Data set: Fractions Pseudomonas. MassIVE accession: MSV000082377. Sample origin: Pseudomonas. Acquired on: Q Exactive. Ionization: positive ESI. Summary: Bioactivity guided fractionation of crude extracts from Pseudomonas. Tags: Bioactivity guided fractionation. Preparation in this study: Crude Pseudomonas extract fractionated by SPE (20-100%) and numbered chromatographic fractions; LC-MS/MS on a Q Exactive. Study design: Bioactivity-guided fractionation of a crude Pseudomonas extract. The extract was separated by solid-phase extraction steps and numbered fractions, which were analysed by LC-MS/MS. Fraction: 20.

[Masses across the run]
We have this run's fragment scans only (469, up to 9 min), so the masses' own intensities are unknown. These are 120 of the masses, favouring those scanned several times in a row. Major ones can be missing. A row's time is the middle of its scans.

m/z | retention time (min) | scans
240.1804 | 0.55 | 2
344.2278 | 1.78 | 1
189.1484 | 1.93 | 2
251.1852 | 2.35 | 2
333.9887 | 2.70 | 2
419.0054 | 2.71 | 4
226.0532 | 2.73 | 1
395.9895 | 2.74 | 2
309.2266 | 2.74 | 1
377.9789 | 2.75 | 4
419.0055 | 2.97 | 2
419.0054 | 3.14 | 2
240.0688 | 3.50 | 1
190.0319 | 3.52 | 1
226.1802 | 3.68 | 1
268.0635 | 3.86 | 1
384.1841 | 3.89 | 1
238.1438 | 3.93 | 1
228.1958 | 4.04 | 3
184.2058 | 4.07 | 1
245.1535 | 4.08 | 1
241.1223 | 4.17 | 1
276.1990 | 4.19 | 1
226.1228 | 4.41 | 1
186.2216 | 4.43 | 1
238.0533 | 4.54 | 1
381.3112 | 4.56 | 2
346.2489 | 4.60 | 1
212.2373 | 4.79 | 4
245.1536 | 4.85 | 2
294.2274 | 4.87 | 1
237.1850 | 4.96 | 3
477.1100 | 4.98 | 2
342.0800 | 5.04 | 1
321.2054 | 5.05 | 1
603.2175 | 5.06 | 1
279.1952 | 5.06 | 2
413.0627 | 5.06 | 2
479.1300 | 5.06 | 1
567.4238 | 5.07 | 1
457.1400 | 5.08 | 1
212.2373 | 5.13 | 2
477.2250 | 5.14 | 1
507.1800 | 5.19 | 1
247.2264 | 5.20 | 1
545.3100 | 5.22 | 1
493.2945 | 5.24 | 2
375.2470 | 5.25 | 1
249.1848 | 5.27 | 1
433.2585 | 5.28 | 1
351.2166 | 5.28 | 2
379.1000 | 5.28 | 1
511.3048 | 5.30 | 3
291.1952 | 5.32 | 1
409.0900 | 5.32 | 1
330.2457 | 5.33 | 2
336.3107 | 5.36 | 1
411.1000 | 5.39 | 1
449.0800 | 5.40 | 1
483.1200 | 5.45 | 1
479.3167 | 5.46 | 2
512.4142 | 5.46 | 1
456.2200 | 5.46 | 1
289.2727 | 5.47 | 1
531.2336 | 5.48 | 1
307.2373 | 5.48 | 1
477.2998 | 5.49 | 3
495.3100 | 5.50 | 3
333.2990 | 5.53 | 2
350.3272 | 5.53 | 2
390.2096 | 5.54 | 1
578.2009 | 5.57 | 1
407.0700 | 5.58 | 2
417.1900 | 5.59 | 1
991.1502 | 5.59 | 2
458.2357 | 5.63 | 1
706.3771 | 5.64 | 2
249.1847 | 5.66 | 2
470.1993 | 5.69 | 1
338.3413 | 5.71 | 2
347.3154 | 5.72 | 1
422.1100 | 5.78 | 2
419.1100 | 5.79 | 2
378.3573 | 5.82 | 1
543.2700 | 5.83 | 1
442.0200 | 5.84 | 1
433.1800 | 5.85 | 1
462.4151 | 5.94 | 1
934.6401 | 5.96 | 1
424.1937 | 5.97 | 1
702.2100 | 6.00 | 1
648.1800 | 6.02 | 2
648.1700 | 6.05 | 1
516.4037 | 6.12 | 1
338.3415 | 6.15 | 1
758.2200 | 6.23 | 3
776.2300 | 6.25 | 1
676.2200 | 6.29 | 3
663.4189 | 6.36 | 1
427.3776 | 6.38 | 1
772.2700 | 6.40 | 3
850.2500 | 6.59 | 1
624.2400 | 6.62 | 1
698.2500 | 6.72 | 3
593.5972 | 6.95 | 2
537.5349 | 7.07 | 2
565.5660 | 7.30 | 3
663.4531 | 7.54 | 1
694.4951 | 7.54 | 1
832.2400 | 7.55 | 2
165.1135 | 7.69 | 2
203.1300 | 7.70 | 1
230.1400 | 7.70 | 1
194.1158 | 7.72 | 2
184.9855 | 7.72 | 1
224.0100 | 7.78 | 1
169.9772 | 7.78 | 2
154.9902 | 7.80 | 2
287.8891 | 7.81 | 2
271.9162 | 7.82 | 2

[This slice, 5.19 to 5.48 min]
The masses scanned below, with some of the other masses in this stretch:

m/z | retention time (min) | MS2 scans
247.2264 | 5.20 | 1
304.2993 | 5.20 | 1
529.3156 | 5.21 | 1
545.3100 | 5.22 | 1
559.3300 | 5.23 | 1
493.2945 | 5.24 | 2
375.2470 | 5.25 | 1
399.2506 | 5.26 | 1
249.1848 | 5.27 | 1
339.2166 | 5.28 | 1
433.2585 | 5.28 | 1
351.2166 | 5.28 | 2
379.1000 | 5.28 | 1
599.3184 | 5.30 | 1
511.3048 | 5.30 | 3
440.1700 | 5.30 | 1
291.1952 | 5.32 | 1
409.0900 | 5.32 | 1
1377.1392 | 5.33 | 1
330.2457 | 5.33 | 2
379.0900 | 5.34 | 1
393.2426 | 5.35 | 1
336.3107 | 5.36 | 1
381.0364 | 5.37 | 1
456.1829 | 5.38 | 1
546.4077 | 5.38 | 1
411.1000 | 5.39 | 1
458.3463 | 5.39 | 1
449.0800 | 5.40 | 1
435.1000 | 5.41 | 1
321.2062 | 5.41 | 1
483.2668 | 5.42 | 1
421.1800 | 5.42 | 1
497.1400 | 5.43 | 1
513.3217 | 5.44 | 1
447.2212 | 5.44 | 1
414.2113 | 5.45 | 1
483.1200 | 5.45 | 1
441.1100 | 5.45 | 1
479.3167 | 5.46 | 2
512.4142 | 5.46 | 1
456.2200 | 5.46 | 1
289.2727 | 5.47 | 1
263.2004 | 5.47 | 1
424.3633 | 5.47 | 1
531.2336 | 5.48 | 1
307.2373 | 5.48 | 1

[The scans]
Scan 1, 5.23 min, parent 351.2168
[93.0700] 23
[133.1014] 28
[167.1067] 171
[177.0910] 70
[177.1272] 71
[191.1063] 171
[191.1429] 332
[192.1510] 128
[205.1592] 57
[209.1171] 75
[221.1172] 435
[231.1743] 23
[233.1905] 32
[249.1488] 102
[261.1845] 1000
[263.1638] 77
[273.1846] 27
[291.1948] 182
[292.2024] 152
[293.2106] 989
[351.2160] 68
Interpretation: Likely formula C20H30O5 ([M+H]+, ion C20H31O5+).
Fragment ions:
  351.2160 C20H31O5+ (precursor)
  293.2106 C18H29O3+
  292.2024 C18H28O3+•
  291.1948 C18H27O3+
  263.1638 C16H23O3+
  261.1845 C17H25O2+
  249.1488 C15H21O3+
  221.1172 C13H17O3+
  209.1171 C12H17O3+
  205.1592 C14H21O+
  192.1510 C13H20O+•
  191.1429 C13H19O+
  191.1063 C12H15O2+
  177.1272 C12H17O+
  177.0910 C11H13O2+
  167.1067 C10H15O2+

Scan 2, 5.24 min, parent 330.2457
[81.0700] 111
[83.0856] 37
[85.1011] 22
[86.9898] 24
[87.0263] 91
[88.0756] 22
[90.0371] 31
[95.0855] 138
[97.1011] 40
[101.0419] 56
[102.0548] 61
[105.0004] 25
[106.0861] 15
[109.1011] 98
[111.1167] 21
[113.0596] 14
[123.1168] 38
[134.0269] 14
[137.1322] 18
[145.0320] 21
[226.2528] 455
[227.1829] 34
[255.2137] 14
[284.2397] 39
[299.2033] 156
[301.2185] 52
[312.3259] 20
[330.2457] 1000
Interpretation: Likely formula C18H35NO2S ([M+H]+, ion C18H36NO2S+). Class: Carboxylic acids and derivatives.
Fragment ions:
  330.2457 C18H36NO2S+ (precursor)
  301.2185 C17H33O2S+
  299.2033 C17H31O2S+
  284.2397 C17H34NS+
  227.1829 C14H27S+
  226.2528 C15H32N+
  145.0320 C6H9O2S+
  123.1168 C9H15+
  111.1167 C8H15+
  109.1011 C8H13+
  105.0004 C3H5O2S+
  102.0548 C4H8NO2+
  101.0419 C5H9S+
  97.1011 C7H13+
  95.0855 C7H11+
  90.0371 C3H8NS+
  88.0756 C4H10NO+
  87.0263 C4H7S+
  86.9898 C3H3OS+
  85.1011 C6H13+
  83.0856 C6H11+
  81.0700 C6H9+

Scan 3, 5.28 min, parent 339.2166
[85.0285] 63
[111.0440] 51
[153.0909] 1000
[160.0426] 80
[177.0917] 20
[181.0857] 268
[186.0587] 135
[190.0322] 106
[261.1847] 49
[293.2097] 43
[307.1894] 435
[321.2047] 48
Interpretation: Composition C19H31O5+; not identified further.
Fragment ions:
  321.2047 C19H29O4+
  307.1894 C18H27O4+
  293.2097 C18H29O3+
  261.1847 C17H25O2+
  181.0857 C10H13O3+
  153.0909 C9H13O2+
  111.0440 C6H7O2+
  85.0285 C4H5O2+

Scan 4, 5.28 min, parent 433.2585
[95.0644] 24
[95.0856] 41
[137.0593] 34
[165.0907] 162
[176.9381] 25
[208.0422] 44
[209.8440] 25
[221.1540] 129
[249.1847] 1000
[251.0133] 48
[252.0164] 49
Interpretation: Tentative composition C25H37O6+.
Ranked candidates for C25H36O6 [M+H]+:
  CC(C)=CC1OC(C)(CCC2(O)OC(=O)C=C2C)C2C(=O)C3C(C)CCC3C(C)C12O, p=0.23
  none of these, p=0.77
Fragment ions:
  249.1847 C16H25O2+
  221.1540 C14H21O2+
  165.0907 C10H13O2+
  95.0856 C7H11+

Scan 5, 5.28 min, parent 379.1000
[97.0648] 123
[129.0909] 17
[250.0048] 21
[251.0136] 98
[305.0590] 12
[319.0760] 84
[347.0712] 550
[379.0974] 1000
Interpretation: Low-mass fragments fit 97.0648 C6H9O+. Candidate ion formulas, none certain: C19H17F2O6+ 0.16. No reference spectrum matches.

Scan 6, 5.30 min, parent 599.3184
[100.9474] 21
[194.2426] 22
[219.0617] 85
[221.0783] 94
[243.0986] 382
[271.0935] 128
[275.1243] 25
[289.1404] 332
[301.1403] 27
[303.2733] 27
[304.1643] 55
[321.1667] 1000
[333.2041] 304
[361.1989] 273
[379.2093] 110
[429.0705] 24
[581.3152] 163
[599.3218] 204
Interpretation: Tentative composition C32H48NaO9+.
Ranked candidates for C32H48O9 [M+Na]+:
  C=CC(OCc1ccc(OC)cc1)C1(C2CC(O)C3(O)CCC(C(OCOC)C(=O)C2C)C3(C)C)COC(C)(C)O1, p=0.06
  C=CC(OCc1ccc(OC)cc1)C1(C2CC(=O)C3(O)CCC(C(OCOC)C(O)C2C)C3(C)C)COC(C)(C)O1, p=0.05
  none of these, p=0.89
Fragment ions:
  599.3218 C32H48NaO9+ (precursor)
  321.1667 C16H26NaO5+
  289.1404 C15H22NaO4+
  271.0935 C14H16NaO4+
  243.0986 C13H16NaO3+
  221.0783 C10H14NaO4+
  219.0617 C10H12NaO4+

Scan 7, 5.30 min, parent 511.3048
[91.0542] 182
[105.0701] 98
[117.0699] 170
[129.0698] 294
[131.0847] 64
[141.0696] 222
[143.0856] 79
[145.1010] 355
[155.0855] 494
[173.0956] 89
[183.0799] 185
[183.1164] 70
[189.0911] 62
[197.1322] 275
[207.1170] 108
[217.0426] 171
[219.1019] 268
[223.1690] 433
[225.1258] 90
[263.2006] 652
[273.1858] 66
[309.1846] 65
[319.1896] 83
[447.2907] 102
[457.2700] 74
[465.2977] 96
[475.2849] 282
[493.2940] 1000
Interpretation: Tentative composition C31H43O6+.
Fragment ions:
  493.2940 C31H41O5+
  475.2849 C31H39O4+
  465.2977 C30H41O4+
  447.2907 C30H39O3+
  319.1896 C19H27O4+
  309.1846 C21H25O2+
  273.1858 C18H25O2+
  263.2006 C17H27O2+
  223.1690 C14H23O2+
  219.1019 C13H15O3+
  207.1170 C16H15+
  197.1322 C15H17+
  189.0911 C12H13O2+
  183.1164 C14H15+
  183.0799 C13H11O+
  173.0956 C12H13O+
  155.0855 C12H11+
  145.1010 C11H13+
  143.0856 C11H11+
  141.0696 C11H9+
  131.0847 C10H11+
  129.0698 C10H9+
  117.0699 C9H9+
  105.0701 C8H9+
  91.0542 C7H7+

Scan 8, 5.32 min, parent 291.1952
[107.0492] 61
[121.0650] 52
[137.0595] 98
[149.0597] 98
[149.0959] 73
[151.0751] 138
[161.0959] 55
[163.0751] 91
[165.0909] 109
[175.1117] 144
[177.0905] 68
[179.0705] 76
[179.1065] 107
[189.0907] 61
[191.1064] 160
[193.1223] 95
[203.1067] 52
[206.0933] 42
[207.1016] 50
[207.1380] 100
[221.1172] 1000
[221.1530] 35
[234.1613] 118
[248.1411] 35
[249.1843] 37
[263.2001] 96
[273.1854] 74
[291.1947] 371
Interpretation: Composition C18H27O3+; not identified further.
Fragment ions:
  291.1947 C18H27O3+ (precursor)
  273.1854 C18H25O2+
  263.2001 C17H27O2+
  234.1613 C15H22O2+•
  221.1172 C13H17O3+
  207.1380 C13H19O2+
  207.1016 C12H15O3+
  203.1067 C13H15O2+
  193.1223 C12H17O2+
  191.1064 C12H15O2+
  189.0907 C12H13O2+
  179.1065 C11H15O2+
  179.0705 C10H11O3+
  177.0905 C11H13O2+
  175.1117 C12H15O+
  165.0909 C10H13O2+
  163.0751 C10H11O2+
  161.0959 C11H13O+
  151.0751 C9H11O2+
  149.0959 C10H13O+
  149.0597 C9H9O2+
  137.0595 C8H9O2+
  121.0650 C8H9O+
  107.0492 C7H7O+

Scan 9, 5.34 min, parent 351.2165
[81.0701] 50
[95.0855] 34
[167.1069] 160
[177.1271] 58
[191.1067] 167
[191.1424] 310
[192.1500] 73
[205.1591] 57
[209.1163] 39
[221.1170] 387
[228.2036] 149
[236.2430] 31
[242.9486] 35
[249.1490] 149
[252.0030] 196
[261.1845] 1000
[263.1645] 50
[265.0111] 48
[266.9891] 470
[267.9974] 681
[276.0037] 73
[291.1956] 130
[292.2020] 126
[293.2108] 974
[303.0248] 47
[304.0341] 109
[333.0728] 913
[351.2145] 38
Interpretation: Composition C20H31O5+; not identified further.
Fragment ions:
  351.2145 C20H31O5+ (precursor)
  293.2108 C18H29O3+
  292.2020 C18H28O3+•
  291.1956 C18H27O3+
  263.1645 C16H23O3+
  261.1845 C17H25O2+
  249.1490 C15H21O3+
  221.1170 C13H17O3+
  205.1591 C14H21O+
  191.1424 C13H19O+
  191.1067 C12H15O2+
  177.1271 C12H17O+
  167.1069 C10H15O2+
  81.0701 C6H9+

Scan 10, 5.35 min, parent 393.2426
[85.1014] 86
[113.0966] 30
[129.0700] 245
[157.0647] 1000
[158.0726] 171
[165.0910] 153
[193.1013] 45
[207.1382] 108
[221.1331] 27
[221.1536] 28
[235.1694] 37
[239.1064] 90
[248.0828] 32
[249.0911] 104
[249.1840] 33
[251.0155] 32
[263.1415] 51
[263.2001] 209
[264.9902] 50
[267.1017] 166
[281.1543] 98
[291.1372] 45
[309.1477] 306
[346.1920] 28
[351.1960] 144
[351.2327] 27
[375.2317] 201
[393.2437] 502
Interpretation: Tentative composition C26H33O3+.
Fragment ions:
  393.2437 C26H33O3+ (precursor)
  375.2317 C26H31O2+
  351.1960 C23H27O3+
  309.1477 C20H21O3+
  291.1372 C20H19O2+
  281.1543 C19H21O2+
  267.1017 C17H15O3+
  263.2001 C17H27O2+
  263.1415 C19H19O+
  249.0911 C17H13O2+
  239.1064 C16H15O2+
  207.1382 C13H19O2+
  193.1013 C15H13+
  165.0910 C10H13O2+
  158.0726 C11H10O+•
  157.0647 C11H9O+
  129.0700 C10H9+
  85.1014 C6H13+

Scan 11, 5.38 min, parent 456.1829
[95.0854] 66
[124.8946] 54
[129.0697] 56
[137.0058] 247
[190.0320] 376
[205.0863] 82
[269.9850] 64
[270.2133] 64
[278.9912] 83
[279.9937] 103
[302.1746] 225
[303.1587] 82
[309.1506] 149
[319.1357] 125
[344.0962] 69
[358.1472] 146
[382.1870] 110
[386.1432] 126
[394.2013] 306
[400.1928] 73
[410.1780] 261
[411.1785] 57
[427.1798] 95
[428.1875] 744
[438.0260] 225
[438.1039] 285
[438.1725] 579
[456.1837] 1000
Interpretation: Losses from the precursor: H2O to 438.1725, CO to 428.1875, CH2O2 to 410.1780. Candidate ion formulas, none certain: C25H30NO5S+ 0.75. If C25H30NO5S+: fragments: 438.1725 C25H28NO4S+, 428.1875 C24H30NO4S+, 410.1780 C24H28NO3S+, 400.1928 C23H30NO3S+, 394.2013 C24H28NO4+, 386.1432 C21H24NO4S+, 358.1472 C20H24NO3S+, 344.0962 C18H18NO4S+, 319.1357 C18H23O3S+, 309.1506 C17H25O3S+, 303.1587 C18H23O4+, 302.1746 C18H24NO3+, 205.0863 C12H13O3+, 190.0320 C10H8NOS+, 137.0058 C7H5OS+, 129.0697 C10H9+, 95.0854 C7H11+. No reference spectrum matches.

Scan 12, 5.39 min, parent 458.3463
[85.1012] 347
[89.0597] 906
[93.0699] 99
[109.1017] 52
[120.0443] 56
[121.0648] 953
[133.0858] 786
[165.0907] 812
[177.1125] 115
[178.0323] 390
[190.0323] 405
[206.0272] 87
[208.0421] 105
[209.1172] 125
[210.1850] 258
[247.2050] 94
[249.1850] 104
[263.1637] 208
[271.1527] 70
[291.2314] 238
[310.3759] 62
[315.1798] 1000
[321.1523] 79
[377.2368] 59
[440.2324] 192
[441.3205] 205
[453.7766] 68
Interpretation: Composition C25H48NO6+; not identified further. Class: Benzene and substituted derivatives.
Fragment ions:
  441.3205 C25H45O6+
  315.1798 C16H27O6+
  271.1527 C14H23O5+
  249.1850 C16H25O2+
  247.2050 C17H27O+
  210.1850 C13H24NO+
  209.1172 C12H17O3+
  165.0907 C10H13O2+
  121.0648 C8H9O+
  109.1017 C8H13+
  93.0699 C7H9+
  85.1012 C6H13+

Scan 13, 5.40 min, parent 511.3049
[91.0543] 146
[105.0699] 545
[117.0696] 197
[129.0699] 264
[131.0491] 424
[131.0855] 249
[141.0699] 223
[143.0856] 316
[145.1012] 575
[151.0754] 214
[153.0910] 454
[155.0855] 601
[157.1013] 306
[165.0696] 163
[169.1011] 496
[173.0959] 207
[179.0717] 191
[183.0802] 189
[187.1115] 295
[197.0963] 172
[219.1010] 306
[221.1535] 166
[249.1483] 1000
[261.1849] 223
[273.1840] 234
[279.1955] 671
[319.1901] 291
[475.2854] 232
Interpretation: Tentative composition C31H43O6+.
Fragment ions:
  475.2854 C31H39O4+
  319.1901 C19H27O4+
  279.1955 C17H27O3+
  273.1840 C18H25O2+
  261.1849 C17H25O2+
  249.1483 C15H21O3+
  221.1535 C14H21O2+
  219.1010 C13H15O3+
  197.0963 C14H13O+
  187.1115 C13H15O+
  183.0802 C13H11O+
  173.0959 C12H13O+
  169.1011 C13H13+
  165.0696 C13H9+
  157.1013 C12H13+
  155.0855 C12H11+
  153.0910 C9H13O2+
  151.0754 C9H11O2+
  145.1012 C11H13+
  143.0856 C11H11+
  141.0699 C11H9+
  131.0855 C10H11+
  131.0491 C9H7O+
  129.0699 C10H9+
  117.0696 C9H9+
  105.0699 C8H9+
  91.0543 C7H7+

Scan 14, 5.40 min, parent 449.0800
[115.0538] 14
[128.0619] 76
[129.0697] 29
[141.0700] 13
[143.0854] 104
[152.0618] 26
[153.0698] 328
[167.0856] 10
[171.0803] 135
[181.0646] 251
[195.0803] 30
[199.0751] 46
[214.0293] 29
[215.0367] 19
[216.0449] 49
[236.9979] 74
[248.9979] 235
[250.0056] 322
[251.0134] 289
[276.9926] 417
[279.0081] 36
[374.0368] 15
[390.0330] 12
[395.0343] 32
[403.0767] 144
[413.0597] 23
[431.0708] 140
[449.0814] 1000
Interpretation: Losses from the precursor: H2O to 431.0708. Low-mass fragments fit 143.0854 C11H11+, 129.0697 C10H9+. Candidate ion formulas, none certain: C17H18N2NaO11+ 0.10; C25H19Cl2N2O2+ 0.10. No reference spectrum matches.

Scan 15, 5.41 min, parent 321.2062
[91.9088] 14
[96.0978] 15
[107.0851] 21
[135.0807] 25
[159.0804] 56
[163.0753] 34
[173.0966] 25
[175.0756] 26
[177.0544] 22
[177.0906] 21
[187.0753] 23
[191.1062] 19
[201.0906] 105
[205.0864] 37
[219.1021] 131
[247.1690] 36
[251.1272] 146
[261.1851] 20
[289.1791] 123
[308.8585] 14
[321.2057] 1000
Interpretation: Likely formula C19H28O4 ([M+H]+, ion C19H29O4+).
Fragment ions:
  321.2057 C19H29O4+ (precursor)
  289.1791 C18H25O3+
  261.1851 C17H25O2+
  251.1272 C14H19O4+
  247.1690 C16H23O2+
  219.1021 C13H15O3+
  205.0864 C12H13O3+
  191.1062 C12H15O2+
  177.0906 C11H13O2+
  177.0544 C10H9O3+
  175.0756 C11H11O2+
  173.0966 C12H13O+
  163.0753 C10H11O2+
  159.0804 C11H11O+
  135.0807 C9H11O+
  107.0851 C8H11+

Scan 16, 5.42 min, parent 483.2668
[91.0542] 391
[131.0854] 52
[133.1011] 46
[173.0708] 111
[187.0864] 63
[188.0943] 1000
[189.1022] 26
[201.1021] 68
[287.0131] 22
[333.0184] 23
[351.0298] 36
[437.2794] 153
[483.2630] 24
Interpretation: Low-mass fragments fit 131.0854 C10H11+, 91.0542 C7H7+. Candidate ion formulas, none certain: C28H39N2O3S+ 0.29. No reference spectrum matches.

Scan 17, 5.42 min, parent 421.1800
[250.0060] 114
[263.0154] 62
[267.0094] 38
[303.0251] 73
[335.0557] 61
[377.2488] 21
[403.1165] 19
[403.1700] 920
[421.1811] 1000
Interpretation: Losses from the precursor: H2O to 403.1700. Candidate ion formulas, none certain: C17H29N2O10+ 0.25. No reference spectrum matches.

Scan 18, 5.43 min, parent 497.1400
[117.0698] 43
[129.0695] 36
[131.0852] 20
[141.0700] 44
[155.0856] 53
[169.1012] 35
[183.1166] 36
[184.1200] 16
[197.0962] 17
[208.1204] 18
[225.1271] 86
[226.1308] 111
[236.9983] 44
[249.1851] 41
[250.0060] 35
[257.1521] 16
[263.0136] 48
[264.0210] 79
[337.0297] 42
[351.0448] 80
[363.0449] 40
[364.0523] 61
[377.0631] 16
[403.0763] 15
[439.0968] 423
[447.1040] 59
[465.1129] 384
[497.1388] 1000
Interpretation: Losses from the precursor: CH4O to 465.1129. Candidate ion formulas, none certain: C21H25N2O12+ 0.68. If C21H25N2O12+: fragment formulas: 465.1129 C20H21N2O11+, 447.1040 C20H19N2O10+, 439.0968 C18H19N2O11+, 364.0523 C12H14NO12+, 363.0449 C15H11N2O9+, 351.0448 C14H11N2O9+, 337.0297 C13H9N2O9+, 236.9983 C5H5N2O9+, 225.1271 C16H17O+, 197.0962 C14H13O+, 183.1166 C14H15+, 169.1012 C13H13+, 155.0856 C12H11+, 141.0700 C11H9+, 131.0852 C10H11+, 129.0695 C10H9+, 117.0698 C9H9+. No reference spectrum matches.

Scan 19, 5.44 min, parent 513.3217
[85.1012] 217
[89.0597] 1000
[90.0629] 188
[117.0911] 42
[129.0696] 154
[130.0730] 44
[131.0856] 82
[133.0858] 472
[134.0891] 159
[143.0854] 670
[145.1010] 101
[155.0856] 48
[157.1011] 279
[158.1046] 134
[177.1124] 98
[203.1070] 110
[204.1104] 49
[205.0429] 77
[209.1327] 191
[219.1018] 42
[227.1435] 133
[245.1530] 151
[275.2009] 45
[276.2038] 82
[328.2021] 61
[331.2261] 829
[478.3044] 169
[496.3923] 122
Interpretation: Tentative composition C31H45O6+. This ion alone may not settle the call.
Fragment ions:
  331.2261 C21H31O3+
  275.2009 C18H27O2+
  245.1530 C16H21O2+
  227.1435 C16H19O+
  219.1018 C13H15O3+
  209.1327 C16H17+
  203.1070 C13H15O2+
  157.1011 C12H13+
  155.0856 C12H11+
  145.1010 C11H13+
  143.0854 C11H11+
  131.0856 C10H11+
  129.0696 C10H9+
  117.0911 C6H13O2+
  85.1012 C6H13+

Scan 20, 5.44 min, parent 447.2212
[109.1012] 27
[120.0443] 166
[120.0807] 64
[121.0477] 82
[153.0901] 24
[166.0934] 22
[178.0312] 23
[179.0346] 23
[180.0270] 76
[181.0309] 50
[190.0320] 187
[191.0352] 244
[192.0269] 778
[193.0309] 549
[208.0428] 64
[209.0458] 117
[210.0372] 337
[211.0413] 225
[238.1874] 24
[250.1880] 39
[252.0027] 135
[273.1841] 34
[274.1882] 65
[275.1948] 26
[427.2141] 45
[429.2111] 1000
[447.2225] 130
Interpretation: Losses from the precursor: H2O to 429.2111. Low-mass fragments fit 120.0807 C8H10N+. Candidate ion formulas, none certain: C20H32N4NaO6+ 0.12. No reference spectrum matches.

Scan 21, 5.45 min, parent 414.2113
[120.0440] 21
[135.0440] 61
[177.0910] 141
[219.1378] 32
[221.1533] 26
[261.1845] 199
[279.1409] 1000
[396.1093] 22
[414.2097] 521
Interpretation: Composition C24H32NO3S+; not identified further.
Fragment ions:
  414.2097 C24H32NO3S+ (precursor)
  279.1409 C16H23O2S+
  261.1845 C17H25O2+
  177.0910 C11H13O2+
  135.0440 C8H7O2+

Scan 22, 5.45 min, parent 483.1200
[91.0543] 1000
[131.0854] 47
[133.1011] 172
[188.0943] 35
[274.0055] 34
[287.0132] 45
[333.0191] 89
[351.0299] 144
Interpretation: Low-mass fragments fit 133.1011 C10H13+, 91.0543 C7H7+. No formula scored well. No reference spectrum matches.

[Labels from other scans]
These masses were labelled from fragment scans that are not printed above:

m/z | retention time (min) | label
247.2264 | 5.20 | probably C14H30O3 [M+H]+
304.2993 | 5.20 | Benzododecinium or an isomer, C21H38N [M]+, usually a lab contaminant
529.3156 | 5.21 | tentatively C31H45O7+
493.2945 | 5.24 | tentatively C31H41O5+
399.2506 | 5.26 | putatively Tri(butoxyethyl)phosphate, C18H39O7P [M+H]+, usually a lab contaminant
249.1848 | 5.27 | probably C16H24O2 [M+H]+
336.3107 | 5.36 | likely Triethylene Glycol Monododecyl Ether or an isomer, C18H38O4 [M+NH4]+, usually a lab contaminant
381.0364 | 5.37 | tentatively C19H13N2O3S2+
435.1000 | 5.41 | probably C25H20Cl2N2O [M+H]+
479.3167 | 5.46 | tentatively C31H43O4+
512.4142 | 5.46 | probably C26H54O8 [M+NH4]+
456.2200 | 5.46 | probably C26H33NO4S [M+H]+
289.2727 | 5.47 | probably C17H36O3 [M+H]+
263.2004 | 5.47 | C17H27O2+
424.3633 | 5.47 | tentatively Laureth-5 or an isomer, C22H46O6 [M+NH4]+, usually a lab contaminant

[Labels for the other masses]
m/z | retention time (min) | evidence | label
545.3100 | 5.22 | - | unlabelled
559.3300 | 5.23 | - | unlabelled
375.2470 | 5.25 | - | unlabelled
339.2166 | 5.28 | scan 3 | C19H31O5+
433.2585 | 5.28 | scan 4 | tentatively C25H37O6+
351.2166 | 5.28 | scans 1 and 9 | probably C20H30O5 [M+H]+
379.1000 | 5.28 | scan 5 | unlabelled
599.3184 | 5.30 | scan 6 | tentatively C32H48NaO9+
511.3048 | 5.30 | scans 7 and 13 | tentatively C31H43O6+
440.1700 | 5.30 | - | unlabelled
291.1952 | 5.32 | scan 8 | C18H27O3+
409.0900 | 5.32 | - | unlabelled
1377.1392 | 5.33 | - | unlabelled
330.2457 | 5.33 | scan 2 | probably C18H35NO2S [M+H]+
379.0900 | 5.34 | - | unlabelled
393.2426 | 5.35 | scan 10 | tentatively C26H33O3+
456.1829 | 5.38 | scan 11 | unlabelled
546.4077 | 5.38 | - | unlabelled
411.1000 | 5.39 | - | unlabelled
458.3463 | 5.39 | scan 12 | C25H48NO6+
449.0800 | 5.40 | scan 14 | unlabelled
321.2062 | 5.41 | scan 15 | probably C19H28O4 [M+H]+
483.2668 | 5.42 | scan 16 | unlabelled
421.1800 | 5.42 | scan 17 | unlabelled
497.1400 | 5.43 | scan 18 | unlabelled
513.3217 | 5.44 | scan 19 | tentatively C31H45O6+
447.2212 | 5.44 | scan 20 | unlabelled
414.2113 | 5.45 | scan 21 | C24H32NO3S+
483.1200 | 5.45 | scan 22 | unlabelled
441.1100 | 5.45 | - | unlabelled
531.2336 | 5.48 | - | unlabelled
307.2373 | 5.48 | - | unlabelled